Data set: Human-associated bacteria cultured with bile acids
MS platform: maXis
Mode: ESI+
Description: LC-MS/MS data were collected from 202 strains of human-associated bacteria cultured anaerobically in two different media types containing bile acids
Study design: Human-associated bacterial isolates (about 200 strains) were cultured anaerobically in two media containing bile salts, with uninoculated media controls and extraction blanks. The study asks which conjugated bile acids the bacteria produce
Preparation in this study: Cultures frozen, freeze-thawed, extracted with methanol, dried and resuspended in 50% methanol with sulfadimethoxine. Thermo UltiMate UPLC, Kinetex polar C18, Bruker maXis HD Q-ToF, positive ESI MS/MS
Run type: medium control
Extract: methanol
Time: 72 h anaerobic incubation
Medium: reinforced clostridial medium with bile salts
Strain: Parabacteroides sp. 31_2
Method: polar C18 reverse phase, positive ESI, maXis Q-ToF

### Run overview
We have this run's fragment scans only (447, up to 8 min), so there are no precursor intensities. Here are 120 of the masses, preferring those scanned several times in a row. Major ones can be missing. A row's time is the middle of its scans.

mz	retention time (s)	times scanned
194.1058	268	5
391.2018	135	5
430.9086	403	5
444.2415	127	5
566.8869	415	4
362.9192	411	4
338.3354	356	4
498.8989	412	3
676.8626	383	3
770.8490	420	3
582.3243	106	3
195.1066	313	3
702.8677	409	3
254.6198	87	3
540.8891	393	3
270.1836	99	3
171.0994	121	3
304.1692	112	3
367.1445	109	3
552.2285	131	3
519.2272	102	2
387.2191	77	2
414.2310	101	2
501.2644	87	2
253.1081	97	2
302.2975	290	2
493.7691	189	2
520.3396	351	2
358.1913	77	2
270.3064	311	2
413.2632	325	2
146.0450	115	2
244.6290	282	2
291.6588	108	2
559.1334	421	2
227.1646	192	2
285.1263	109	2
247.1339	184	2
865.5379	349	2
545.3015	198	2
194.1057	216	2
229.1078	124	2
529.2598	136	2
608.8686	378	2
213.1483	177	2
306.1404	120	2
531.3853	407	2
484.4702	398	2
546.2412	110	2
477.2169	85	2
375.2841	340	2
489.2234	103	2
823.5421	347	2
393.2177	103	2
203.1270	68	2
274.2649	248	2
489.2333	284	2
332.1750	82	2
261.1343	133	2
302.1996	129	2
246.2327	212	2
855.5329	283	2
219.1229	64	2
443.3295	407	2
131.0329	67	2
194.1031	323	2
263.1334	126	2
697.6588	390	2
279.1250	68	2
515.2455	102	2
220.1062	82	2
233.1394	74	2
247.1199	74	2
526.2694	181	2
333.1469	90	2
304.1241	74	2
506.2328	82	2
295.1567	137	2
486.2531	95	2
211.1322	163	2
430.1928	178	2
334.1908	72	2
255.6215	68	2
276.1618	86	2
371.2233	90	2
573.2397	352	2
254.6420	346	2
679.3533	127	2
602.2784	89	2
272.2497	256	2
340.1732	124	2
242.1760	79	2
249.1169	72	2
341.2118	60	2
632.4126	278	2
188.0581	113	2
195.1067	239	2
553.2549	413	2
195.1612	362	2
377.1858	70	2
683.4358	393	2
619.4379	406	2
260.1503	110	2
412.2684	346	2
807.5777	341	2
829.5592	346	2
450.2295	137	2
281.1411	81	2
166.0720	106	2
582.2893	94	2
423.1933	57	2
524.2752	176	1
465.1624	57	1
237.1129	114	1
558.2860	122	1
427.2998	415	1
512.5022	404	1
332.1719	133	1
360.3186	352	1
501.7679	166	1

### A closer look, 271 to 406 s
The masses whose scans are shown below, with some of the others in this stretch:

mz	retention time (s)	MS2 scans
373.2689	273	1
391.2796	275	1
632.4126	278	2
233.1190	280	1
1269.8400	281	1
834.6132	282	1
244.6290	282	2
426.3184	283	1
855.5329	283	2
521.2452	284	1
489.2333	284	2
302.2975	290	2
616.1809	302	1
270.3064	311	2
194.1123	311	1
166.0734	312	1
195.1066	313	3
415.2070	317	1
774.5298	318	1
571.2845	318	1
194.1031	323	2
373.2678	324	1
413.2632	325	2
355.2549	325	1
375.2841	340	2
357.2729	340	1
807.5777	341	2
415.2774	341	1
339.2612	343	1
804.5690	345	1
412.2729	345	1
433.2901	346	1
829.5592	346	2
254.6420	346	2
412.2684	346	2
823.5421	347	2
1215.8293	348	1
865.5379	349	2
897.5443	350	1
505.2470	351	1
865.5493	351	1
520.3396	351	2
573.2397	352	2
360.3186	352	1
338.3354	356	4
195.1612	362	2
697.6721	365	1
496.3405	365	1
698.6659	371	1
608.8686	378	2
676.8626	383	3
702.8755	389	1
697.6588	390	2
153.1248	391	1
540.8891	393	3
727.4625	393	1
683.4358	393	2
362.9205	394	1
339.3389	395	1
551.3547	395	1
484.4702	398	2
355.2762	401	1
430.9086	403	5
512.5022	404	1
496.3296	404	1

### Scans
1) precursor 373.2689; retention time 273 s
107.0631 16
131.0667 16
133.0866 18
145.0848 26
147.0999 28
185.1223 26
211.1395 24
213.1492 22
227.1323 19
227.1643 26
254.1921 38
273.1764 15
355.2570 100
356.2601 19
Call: Tentative composition C19H37N2O5+.

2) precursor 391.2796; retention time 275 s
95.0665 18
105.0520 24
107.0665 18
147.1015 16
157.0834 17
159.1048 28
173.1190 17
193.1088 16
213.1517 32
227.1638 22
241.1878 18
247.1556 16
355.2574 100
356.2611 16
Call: Neutral losses: 2 H2O to 355.2574. Candidate ion formulas, none certain: C19H39N2O6+, score 0.09.

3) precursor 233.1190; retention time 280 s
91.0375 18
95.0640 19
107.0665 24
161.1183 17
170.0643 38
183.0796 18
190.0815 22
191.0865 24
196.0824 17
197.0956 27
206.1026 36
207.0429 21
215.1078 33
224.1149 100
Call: Neutral losses: H2O to 215.1078.

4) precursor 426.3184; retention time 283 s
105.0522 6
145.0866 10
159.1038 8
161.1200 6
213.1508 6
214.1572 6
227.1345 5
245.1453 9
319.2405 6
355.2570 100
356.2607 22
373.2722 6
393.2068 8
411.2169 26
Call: Fragments with one fitting formula: 145.0866 C7H13O3+.

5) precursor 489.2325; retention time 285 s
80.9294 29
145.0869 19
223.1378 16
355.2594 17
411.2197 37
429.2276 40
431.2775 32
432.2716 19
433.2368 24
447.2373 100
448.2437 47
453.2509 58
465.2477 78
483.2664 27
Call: Fragments with one fitting formula: 145.0869 C7H13O3+.

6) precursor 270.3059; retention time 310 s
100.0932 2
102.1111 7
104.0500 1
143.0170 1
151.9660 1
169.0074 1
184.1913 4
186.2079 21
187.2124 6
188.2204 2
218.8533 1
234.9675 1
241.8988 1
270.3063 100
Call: No confident match or formula.

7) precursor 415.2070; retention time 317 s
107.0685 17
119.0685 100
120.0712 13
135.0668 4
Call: Tentative composition C22H32NaO6+. This scan alone may not settle the call.

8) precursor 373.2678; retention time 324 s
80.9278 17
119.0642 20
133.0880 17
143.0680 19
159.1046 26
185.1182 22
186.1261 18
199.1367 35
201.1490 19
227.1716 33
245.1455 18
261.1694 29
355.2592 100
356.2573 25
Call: Tentative composition C19H37N2O5+. This scan alone may not settle the call.

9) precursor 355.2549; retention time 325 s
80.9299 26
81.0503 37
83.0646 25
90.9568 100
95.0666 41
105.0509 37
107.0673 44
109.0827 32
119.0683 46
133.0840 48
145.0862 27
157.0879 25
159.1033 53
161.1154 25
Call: Fragments with one fitting formula: 145.0862 C7H13O3+.

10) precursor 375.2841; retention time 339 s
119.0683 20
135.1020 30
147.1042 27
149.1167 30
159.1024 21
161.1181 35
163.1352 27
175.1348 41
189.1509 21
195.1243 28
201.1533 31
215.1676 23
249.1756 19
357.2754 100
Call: Fragments with one fitting formula: 161.1181 C8H17O3+, 159.1024 C8H15O3+, 149.1167 C7H17O3+, 135.1020 C6H15O3+. Candidate ion formulas, none certain: C19H39N2O5+, score 0.28.

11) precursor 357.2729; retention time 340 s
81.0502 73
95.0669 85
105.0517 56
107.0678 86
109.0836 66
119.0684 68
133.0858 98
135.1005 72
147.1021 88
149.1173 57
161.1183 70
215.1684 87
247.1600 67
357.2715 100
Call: Fragments with one fitting formula: 149.1173 C7H17O3+, 147.1021 C7H15O3+.

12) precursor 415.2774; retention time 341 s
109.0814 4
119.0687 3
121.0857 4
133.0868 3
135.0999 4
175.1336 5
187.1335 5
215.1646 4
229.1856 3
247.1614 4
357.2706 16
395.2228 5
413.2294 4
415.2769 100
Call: Fragments with one fitting formula: 133.0868 C6H13O3+, 121.0857 C5H13O3+.

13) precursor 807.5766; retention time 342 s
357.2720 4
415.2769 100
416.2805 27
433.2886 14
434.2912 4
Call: Composition C48H80NaO8+; not identified further. This scan alone may not settle the call. Some main peaks are unassigned, so the spectrum may be mixed.

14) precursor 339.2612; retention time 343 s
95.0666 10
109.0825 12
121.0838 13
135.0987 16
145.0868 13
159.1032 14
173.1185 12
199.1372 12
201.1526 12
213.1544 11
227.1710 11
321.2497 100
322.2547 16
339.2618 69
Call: Neutral losses: H2O to 321.2497. Fragments with one fitting formula: 145.0868 C7H13O3+.

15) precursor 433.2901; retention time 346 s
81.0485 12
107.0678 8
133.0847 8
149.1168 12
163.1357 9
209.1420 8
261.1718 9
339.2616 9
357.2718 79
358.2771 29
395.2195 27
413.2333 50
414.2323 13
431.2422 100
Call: Fragments with one fitting formula: 149.1168 C7H17O3+.

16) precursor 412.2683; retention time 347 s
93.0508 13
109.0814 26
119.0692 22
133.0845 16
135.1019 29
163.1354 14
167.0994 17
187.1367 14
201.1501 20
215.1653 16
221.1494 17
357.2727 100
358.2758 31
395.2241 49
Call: Fragments with one fitting formula: 135.1019 C6H15O3+.

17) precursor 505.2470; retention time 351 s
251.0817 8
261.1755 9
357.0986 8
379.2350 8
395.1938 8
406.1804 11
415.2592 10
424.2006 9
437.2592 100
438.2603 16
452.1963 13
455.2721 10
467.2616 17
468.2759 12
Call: Tentatively Velusetrag, CC(C)n1c(=O)c(C(=O)NC2CC3CCC(C2)N3CC(O)CN(C)S(C)(=O)=O)cc2ccccc21 (C25H36N4O5S, [M+H]+). This scan alone may not settle the call.
Chance of each structure for C25H36N4O5S [M+H]+:
Velusetrag, CC(C)n1c(=O)c(C(=O)NC2CC3CCC(C2)N3CC(O)CN(C)S(C)(=O)=O)cc2ccccc21 (0.67)
not listed (0.33)
Annotated peaks:
406.1804: C20H28N3O4S+
415.2592: C24H35N2O4+

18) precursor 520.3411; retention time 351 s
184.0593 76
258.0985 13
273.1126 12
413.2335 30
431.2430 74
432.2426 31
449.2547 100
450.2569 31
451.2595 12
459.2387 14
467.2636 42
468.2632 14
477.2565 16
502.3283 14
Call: A weak lead: LPC 18:2, C26H50NO7P, [M+H]+. This scan alone may not settle the call.
Annotated peaks:
184.0593: C8H10NO4+
273.1126: C16H17O4+
431.2430: C21H38NO6P+•
502.3283: C26H49NO6P+

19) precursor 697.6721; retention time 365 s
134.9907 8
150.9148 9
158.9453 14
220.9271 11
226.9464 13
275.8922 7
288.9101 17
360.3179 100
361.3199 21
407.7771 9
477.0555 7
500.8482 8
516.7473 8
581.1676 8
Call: Likely inorganic or metal-containing ion.

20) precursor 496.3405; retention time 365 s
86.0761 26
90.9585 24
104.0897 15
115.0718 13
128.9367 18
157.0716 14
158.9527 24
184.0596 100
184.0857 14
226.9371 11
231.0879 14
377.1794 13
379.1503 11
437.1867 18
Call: Tentative composition C24H51NO7P+. Some main peaks are unassigned, so the spectrum may be mixed.

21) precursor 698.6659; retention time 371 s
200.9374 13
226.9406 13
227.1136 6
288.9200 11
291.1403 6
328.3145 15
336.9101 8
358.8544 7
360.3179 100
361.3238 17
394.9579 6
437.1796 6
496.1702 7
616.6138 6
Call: Tentative composition C43H88NO5+. This scan alone may not settle the call. Some main peaks are unassigned, so the spectrum may be mixed.

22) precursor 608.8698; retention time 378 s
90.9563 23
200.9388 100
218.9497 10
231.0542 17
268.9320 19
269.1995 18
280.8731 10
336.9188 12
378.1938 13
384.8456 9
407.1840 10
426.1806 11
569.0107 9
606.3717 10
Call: Likely inorganic or metal-containing ion. This scan alone may not settle the call.

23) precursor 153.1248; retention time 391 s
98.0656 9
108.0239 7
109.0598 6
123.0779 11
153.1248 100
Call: Tentative composition C8H18NaO+.

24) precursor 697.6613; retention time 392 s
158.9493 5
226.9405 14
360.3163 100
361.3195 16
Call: Composition C44H86N2NaO2+; not identified further. This scan alone may not settle the call.

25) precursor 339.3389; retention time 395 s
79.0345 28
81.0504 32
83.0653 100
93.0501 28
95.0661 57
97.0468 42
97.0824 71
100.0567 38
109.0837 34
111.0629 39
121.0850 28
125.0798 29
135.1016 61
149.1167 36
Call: Tentative composition C21H43N2O+. This scan alone may not settle the call. Some main peaks are unassigned, so the spectrum may be mixed.

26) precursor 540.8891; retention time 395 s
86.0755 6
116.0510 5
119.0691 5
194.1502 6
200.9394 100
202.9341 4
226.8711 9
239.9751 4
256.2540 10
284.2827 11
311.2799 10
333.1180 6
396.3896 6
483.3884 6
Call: Likely inorganic or metal-containing ion. This scan alone may not settle the call.

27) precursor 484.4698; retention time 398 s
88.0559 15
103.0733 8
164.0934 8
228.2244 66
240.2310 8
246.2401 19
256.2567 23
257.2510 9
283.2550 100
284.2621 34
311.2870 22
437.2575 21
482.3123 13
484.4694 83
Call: Composition C30H62NO3+; not identified further. This scan alone may not settle the call. Some main peaks are unassigned, so the spectrum may be mixed.

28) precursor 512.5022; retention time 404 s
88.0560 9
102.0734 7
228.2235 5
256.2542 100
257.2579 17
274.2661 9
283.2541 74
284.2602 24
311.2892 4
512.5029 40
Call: Tentative composition C32H66NO3+. This scan alone may not settle the call. Some main peaks are unassigned, so the spectrum may be mixed.

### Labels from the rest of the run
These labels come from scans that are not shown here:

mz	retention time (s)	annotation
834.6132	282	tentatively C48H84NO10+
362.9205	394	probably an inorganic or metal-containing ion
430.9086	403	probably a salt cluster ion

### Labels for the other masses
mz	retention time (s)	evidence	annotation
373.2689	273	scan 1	tentatively C19H37N2O5+
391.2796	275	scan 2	unknown
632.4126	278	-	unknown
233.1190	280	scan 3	unknown
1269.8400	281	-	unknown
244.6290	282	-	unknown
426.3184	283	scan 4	unknown
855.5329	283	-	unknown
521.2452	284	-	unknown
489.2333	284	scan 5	unknown
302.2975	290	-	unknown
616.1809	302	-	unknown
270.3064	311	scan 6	unknown
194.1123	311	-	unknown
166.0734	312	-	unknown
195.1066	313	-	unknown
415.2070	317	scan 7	tentatively C22H32NaO6+
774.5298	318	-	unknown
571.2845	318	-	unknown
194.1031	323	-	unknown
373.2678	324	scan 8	tentatively C19H37N2O5+
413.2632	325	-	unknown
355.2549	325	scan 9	unknown
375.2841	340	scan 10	unknown
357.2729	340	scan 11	unknown
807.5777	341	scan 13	probably C48H80NaO8+ (the spectrum may be mixed)
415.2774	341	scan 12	unknown
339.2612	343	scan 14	unknown
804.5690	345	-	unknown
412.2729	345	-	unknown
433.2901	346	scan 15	unknown
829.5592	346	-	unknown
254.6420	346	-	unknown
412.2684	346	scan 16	unknown
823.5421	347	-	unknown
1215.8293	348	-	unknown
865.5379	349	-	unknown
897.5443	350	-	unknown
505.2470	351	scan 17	tentatively Velusetrag, C25H36N4O5S [M+H]+
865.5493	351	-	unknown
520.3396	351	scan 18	tentatively LPC 18:2, C26H50NO7P [M+H]+
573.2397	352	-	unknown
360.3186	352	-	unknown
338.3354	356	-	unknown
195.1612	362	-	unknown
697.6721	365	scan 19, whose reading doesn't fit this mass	unknown
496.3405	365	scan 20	tentatively C24H51NO7P+ (the spectrum may be mixed)
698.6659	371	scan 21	tentatively C43H88NO5+ (the spectrum may be mixed)
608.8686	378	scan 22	probably an inorganic or metal-containing ion
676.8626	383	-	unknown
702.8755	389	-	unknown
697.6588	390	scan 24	probably C44H86N2NaO2+
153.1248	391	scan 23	tentatively C8H18NaO+
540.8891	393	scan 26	probably an inorganic or metal-containing ion
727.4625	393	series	probably a PEG-type polymer or detergent, one of a series 44.026 Da apart in neutral mass
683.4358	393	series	probably a PEG-type polymer or detergent, one of a series 44.026 Da apart in neutral mass
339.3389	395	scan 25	tentatively C21H43N2O+ (the spectrum may be mixed)
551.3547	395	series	probably a PEG-type polymer or detergent, one of a series 44.026 Da apart in neutral mass
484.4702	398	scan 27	probably C30H62NO3+ (the spectrum may be mixed)
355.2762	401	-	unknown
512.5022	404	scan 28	tentatively C32H66NO3+ (the spectrum may be mixed)
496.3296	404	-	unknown